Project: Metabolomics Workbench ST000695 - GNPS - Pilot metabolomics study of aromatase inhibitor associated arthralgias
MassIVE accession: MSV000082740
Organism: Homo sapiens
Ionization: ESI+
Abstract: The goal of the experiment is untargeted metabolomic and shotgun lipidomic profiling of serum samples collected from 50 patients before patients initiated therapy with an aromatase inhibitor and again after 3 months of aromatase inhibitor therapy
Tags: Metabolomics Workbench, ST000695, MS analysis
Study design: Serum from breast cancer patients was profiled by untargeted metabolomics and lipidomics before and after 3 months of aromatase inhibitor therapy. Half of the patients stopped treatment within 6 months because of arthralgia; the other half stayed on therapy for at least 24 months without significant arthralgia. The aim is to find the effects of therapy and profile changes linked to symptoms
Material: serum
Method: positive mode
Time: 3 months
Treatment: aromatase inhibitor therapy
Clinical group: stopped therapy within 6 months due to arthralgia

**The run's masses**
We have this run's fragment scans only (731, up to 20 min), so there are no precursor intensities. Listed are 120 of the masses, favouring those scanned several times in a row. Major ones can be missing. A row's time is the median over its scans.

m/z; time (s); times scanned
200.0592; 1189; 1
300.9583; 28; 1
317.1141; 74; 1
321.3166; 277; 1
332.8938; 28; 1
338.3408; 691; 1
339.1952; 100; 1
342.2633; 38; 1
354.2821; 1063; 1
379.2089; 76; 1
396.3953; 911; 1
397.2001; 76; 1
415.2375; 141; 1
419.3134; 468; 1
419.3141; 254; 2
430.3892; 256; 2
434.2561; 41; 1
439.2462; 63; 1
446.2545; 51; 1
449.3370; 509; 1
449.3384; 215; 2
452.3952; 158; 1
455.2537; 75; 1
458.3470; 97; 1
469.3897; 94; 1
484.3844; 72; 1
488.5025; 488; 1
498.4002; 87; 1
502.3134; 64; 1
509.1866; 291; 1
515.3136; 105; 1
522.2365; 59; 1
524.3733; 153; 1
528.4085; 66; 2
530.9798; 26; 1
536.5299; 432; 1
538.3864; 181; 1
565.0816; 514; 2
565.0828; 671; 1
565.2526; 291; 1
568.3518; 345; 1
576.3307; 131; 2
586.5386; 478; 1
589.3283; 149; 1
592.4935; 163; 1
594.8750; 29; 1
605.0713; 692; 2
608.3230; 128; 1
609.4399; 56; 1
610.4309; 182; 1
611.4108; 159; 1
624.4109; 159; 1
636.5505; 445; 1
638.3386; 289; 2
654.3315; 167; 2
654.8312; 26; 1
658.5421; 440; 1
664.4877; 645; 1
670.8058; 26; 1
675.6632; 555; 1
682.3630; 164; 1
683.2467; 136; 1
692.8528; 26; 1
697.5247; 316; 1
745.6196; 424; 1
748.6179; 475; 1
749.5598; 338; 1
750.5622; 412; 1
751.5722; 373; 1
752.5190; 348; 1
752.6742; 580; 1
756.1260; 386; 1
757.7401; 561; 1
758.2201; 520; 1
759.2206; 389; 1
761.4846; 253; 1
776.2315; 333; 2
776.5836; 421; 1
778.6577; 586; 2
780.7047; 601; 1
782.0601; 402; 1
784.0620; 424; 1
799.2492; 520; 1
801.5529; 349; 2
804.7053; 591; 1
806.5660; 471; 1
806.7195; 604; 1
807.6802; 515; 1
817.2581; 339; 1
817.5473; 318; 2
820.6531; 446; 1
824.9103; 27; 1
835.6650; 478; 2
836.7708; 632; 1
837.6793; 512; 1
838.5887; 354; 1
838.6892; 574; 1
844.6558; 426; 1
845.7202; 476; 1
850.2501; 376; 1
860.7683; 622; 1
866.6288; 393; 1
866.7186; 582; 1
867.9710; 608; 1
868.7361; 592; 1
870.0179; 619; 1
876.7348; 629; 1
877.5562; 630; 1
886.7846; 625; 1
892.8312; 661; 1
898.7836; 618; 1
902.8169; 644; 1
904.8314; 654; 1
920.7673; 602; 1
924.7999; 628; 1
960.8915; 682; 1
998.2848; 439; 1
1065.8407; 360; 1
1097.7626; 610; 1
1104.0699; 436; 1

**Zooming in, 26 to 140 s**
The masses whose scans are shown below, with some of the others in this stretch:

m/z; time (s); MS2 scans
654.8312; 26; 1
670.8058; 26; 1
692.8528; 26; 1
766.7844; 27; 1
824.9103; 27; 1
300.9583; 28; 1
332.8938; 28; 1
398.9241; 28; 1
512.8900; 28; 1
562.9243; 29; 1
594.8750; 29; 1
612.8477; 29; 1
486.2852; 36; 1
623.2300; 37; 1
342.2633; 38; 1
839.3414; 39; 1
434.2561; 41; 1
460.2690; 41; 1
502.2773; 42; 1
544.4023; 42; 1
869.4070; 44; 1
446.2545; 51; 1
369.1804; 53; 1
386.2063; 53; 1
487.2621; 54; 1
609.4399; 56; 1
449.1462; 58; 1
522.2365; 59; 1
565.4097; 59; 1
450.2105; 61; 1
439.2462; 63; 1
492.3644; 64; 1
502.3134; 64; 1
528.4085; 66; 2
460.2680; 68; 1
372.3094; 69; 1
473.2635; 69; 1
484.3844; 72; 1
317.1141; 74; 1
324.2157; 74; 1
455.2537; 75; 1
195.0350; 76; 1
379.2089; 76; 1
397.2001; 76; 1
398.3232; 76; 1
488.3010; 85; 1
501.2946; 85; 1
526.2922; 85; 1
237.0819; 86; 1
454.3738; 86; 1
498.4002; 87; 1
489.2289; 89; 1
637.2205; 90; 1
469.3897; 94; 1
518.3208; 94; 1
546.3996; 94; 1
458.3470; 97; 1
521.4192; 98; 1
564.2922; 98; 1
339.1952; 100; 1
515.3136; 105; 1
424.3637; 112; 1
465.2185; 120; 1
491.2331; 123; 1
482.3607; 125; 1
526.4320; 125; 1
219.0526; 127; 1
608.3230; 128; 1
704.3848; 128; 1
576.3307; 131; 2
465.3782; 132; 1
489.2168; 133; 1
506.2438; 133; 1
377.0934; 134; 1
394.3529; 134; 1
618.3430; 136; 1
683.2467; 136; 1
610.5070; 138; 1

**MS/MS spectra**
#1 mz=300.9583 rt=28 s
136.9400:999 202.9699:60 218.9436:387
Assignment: Reads as inorganic or metal-containing ion. (p = 0.80)

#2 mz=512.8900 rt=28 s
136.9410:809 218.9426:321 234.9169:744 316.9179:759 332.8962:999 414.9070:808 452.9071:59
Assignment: Reads as inorganic or metal-containing ion. (p = 0.80)

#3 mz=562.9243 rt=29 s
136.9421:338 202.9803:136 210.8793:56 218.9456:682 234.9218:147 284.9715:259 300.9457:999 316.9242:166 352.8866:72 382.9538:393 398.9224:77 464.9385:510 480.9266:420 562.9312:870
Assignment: Reads as inorganic or metal-containing ion. (p = 0.80)

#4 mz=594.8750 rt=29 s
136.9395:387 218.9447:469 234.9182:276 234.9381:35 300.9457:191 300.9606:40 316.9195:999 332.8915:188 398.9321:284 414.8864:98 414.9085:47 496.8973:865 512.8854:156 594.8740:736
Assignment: Reads as inorganic or metal-containing ion. (p = 0.80)

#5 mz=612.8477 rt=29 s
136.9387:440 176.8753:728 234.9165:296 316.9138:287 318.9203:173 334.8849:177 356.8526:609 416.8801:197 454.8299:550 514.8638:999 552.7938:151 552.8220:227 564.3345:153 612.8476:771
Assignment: Reads as inorganic or metal-containing ion. This scan alone may not settle the call. (p = 0.78)

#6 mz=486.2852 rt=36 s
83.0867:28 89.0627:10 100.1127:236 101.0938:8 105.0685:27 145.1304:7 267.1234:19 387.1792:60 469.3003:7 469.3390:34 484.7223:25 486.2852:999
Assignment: Low-mass fragments fit 100.1127 C6H14N+, 83.0867 C6H11+. Formula: undetermined. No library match.

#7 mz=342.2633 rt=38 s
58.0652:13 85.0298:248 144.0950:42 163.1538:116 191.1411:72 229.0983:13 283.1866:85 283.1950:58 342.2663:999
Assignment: Ion formula probably C19H36NO4+. This spectrum alone may not be enough to confirm it.

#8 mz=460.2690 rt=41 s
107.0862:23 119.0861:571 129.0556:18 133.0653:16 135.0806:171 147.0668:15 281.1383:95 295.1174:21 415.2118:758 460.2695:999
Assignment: Ion formula probably C26H38NO6+. (p = 0.59).
Annotated peaks: m/z 460.2695 C26H38NO6+ precursor; m/z 415.2118 C24H31O6+ loss of C2H7N; m/z 281.1383 C15H21O5+; m/z 135.0806 C9H11O+; m/z 119.0861 C9H11+

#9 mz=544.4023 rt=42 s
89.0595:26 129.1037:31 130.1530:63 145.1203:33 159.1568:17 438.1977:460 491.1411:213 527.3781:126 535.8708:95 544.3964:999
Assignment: Mass differences fit NH3 to 527.3781. Low-mass fragments fit 89.0595 C4H9O2+. Formula: undetermined. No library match.

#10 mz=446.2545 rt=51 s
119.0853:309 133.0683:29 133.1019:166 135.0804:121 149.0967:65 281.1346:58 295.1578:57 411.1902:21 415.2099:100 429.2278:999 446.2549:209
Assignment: Ion formula probably C25H36NO6+. This ion alone may not settle the call. (p = 0.59).
Annotated peaks: m/z 446.2549 C25H36NO6+ precursor; m/z 429.2278 C25H33O6+ loss of NH3; m/z 415.2099 C24H31O6+ loss of CH5N; m/z 149.0967 C10H13O+; m/z 135.0804 C9H11O+; m/z 133.1019 C10H13+; m/z 119.0853 C9H11+

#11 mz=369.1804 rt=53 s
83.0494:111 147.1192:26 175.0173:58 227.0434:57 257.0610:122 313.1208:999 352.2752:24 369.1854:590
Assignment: Tentative formulas, best first: C21H25N2O4+, score 0.45. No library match.

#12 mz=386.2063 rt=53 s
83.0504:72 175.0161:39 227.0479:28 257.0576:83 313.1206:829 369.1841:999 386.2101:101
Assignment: Ion formula probably C19H33NO5P+. (p = 0.57).
Annotated peaks: m/z 386.2101 C19H33NO5P+ precursor; m/z 369.1841 C19H30O5P+ loss of NH3; m/z 313.1206 C15H22O5P+ loss of C4H11N; m/z 257.0576 C11H14O5P+; m/z 83.0504 C5H7O+

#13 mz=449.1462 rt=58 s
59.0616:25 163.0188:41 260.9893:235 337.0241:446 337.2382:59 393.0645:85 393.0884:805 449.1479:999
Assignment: Ion formula probably C19H31O8P2+. This scan alone may not settle the call. (p = 0.69).
Structure candidates for C19H30O8P2 [M+H]+, most likely first: 0.32 CC(C)(C)c1ccc(OP2(=O)OCC3(COP(=O)(O)OC3)CO2)c(C(C)(C)C)c1; 0.68 something else
Annotated peaks: m/z 449.1479 C19H31O8P2+ precursor; m/z 393.0884 C15H23O8P2+ loss of C4H8; m/z 337.0241 C11H15O8P2+

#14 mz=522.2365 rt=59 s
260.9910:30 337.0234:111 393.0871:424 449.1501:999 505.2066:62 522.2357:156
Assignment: Tentative formulas, best first: C23H40NO10S+, score 0.50. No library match.

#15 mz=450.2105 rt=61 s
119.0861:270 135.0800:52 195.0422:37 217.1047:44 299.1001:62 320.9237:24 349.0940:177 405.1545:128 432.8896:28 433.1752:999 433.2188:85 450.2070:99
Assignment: Mass differences fit C2H7N to 405.1545. Low-mass fragments fit 119.0861 C9H11+. Formula: undetermined. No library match.

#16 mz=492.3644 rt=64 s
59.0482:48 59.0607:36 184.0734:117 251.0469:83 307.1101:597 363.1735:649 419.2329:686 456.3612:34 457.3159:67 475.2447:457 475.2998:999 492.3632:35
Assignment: Ion formula probably C27H51NNaO5+. This ion alone may not settle the call. Much of the strong signal is not assigned to this ion.

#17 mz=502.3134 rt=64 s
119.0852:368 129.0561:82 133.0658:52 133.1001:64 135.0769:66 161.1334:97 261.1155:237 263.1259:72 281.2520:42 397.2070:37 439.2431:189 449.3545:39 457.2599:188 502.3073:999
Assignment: Low-mass fragments fit 161.1334 C12H17+, 119.0852 C9H11+. Formula: undetermined. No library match.

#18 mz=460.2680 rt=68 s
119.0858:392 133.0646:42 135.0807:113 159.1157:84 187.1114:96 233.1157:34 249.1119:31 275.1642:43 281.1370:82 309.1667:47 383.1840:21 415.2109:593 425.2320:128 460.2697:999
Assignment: Ion formula probably C26H38NO6+. (p = 0.59).
Annotated peaks: m/z 460.2697 C26H38NO6+ precursor; m/z 425.2320 C26H33O5+ loss of H2O + NH3; m/z 415.2109 C24H31O6+ loss of C2H7N; m/z 281.1370 C15H21O5+; m/z 275.1642 C17H23O3+; m/z 249.1119 C14H17O4+; m/z 233.1157 C14H17O3+; m/z 187.1114 C13H15O+; m/z 159.1157 C12H15+; m/z 135.0807 C9H11O+; m/z 133.0646 C9H9O+; m/z 119.0858 C9H11+

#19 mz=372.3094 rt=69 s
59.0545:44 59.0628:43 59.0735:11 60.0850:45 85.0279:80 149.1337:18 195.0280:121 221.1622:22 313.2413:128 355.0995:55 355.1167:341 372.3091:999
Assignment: Ion formula probably C21H42NO4+.

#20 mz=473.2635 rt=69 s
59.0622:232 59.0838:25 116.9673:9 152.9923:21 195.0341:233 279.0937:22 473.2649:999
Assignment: Ion formula C22H43NaO7P+; adduct and structure open. This ion alone may not settle the call.

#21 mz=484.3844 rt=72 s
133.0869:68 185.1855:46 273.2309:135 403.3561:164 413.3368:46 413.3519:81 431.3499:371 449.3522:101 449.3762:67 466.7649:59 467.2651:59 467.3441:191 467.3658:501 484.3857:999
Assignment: Ion formula probably C24H54NO8+.

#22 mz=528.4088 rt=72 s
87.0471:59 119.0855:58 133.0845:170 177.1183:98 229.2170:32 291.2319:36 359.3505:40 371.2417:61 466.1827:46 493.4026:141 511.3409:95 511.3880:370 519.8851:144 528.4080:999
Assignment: Ion C26H58NO9+, likely [M+NH4]+ of C26H54O9; structure open.

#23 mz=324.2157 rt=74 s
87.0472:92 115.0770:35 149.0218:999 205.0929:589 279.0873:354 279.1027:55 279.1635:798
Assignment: Ion formula C18H30NO4+; adduct and structure open. This scan alone may not settle the call. Much of the strong signal is not assigned to this ion.

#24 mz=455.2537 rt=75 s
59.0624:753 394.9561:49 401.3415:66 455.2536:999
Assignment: Ion formula probably C26H35N2O5+. This ion alone may not settle the call.

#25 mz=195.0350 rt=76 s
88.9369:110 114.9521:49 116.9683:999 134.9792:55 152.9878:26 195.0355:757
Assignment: Reads as inorganic or metal-containing ion. (p = 0.80)

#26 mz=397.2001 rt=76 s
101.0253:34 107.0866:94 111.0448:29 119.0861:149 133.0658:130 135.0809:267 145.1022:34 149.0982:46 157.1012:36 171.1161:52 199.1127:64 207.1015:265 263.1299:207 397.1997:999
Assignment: Ion formula probably C24H29O5+. (p = 0.58).
Structure candidates for C24H30O6 [M+H-H2O]+, most likely first: 0.10 Dimethyldibenzylidene sorbitol, Cc1ccc(C2OC3COC(c4ccc(C)c(C)c4)OC3C(C(O)CO)O2)cc1C; 0.03 Cc1cc(C)cc(C2OC3COC(c4cc(C)cc(C)c4)OC3C(C(O)CO)O2)c1; 0.87 something else
Annotated peaks: m/z 397.1997 C24H29O5+ precursor; m/z 263.1299 C15H19O4+; m/z 207.1015 C12H15O3+; m/z 199.1127 C14H15O+; m/z 171.1161 C13H15+; m/z 157.1012 C12H13+; m/z 145.1022 C11H13+; m/z 135.0809 C9H11O+; m/z 133.0658 C9H9O+; m/z 119.0861 C9H11+; m/z 111.0448 C6H7O2+; m/z 107.0866 C8H11+

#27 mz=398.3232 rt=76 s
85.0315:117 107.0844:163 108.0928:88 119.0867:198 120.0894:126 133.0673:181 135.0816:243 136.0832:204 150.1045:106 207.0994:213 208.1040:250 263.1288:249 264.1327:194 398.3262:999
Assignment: Ion formula probably C23H44NO4+.

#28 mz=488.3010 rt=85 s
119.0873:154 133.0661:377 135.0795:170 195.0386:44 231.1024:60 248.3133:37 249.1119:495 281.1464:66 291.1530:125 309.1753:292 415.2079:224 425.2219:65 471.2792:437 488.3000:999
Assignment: Ion formula probably C28H42NO6+. This scan alone may not settle the call.

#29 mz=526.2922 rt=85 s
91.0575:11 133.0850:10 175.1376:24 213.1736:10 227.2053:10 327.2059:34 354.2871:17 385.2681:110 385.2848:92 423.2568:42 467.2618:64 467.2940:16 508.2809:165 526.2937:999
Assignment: Probably LPE 22:6, C27H44NO7P, as [M+H]+. This scan alone may not settle the call. (p = 0.79).
Annotated peaks: m/z 526.2937 C27H45NO7P+ precursor; m/z 508.2809 C27H43NO6P+ loss of H2O; m/z 467.2940 C26H44O5P+ loss of CHNO2; m/z 423.2568 C23H38NO4P+•; m/z 385.2848 C22H42O3P+

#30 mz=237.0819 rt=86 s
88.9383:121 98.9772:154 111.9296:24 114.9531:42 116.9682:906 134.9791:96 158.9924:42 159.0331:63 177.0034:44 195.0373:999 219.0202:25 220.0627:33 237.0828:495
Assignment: Reads as inorganic or metal-containing ion. (p = 0.93)

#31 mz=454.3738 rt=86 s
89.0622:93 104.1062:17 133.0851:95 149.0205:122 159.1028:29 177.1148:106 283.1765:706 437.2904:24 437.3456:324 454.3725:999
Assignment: Tentatively CCCCCCCCCCCOCCOCCOCCOCCOCCOCCO or a related isomer (C23H48O7, [M+NH4]+). (p = 0.50).
Structure candidates for C23H48O7 [M+NH4]+, most likely first: 0.39 CCCCCCCCCCCOCCOCCOCCOCCOCCOCCO; 0.03 CCCCCCCCCC(C)OCCOCCOCCOCCOCCOCCO (in silico); 0.58 something else
Annotated peaks: m/z 454.3725 C23H52NO7+ precursor; m/z 437.3456 C23H49O7+ loss of NH3; m/z 283.1765 C12H27O7+; m/z 177.1148 C11H15NO+•; m/z 159.1028 C8H15O3+; m/z 133.0851 C6H13O3+

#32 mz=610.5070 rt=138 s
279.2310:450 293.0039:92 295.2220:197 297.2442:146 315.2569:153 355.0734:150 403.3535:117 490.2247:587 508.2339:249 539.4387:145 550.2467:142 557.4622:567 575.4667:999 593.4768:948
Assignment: Ion formula probably C36H68NO6+. (p = 0.73).
Annotated peaks: m/z 593.4768 C36H65O6+ loss of NH3; m/z 575.4667 C36H63O5+ loss of H2O + NH3; m/z 315.2569 C21H33NO+•; m/z 297.2442 C18H33O3+; m/z 279.2310 C18H31O2+

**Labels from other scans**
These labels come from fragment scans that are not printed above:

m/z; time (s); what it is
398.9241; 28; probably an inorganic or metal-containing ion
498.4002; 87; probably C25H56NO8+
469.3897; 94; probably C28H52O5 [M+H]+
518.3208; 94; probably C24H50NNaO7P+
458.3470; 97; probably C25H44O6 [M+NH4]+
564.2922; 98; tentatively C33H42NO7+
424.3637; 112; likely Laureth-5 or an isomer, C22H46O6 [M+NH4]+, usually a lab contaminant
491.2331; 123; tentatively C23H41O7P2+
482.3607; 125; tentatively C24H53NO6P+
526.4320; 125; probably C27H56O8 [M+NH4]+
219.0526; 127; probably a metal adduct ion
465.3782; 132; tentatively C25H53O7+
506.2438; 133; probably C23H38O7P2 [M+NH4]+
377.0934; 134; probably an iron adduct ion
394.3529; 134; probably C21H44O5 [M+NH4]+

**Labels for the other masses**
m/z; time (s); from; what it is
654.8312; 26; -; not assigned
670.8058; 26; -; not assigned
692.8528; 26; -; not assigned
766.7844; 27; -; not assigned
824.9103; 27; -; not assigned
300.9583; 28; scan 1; probably an inorganic or metal-containing ion
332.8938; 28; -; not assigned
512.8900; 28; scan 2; probably an inorganic or metal-containing ion
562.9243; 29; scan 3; probably an inorganic or metal-containing ion
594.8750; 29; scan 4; probably an inorganic or metal-containing ion
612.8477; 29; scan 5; probably an inorganic or metal-containing ion
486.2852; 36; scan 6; not assigned
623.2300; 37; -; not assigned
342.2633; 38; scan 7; tentatively C19H36NO4+
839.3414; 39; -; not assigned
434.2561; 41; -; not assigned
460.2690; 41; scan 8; tentatively C26H38NO6+
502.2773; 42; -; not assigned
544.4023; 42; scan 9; not assigned
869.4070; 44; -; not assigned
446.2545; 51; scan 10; tentatively C25H36NO6+
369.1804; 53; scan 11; not assigned
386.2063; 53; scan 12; tentatively C19H33NO5P+
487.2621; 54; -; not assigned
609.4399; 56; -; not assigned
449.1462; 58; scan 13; tentatively C19H31O8P2+
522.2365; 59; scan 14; not assigned
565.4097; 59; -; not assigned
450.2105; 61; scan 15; not assigned
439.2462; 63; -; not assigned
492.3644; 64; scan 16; tentatively C27H51NNaO5+ (the spectrum may be mixed)
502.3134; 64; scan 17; not assigned
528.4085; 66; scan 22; probably C26H54O9 [M+NH4]+
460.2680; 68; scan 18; tentatively C26H38NO6+
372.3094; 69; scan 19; tentatively C21H42NO4+
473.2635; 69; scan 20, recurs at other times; probably C22H43NaO7P+ (perhaps background, or a peak's tail)
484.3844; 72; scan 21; tentatively C24H54NO8+
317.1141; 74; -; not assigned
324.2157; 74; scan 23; probably C18H30NO4+ (the spectrum may be mixed)
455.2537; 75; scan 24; tentatively C26H35N2O5+
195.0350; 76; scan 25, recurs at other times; probably an inorganic or metal-containing ion (perhaps background, or a peak's tail)
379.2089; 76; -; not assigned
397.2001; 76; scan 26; tentatively C24H29O5+
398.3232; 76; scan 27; tentatively C23H44NO4+
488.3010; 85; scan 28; tentatively C28H42NO6+
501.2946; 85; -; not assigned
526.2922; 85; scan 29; likely LPE 22:6, C27H44NO7P [M+H]+
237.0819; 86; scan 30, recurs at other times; probably an inorganic or metal-containing ion (perhaps background, or a peak's tail)
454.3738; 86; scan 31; tentatively CCCCCCCCCCCOCCOCCOCCOCCOCCOCCO or an isomer, C23H48O7 [M+NH4]+, usually a lab contaminant
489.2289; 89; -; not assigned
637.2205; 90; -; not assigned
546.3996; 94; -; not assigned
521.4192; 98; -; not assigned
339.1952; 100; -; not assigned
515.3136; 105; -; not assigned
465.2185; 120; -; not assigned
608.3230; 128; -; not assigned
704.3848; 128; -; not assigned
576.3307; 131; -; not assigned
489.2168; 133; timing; probably [M+H]+ of the molecule that gives 506.2438 (C23H38O7P2)
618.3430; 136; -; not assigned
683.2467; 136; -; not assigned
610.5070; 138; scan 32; tentatively C36H68NO6+

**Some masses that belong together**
- At 133 s, 2 masses probably come from one molecule, C23H38O7P2: 506.2438 [M+NH4]+ and 489.2168 [M+H]+.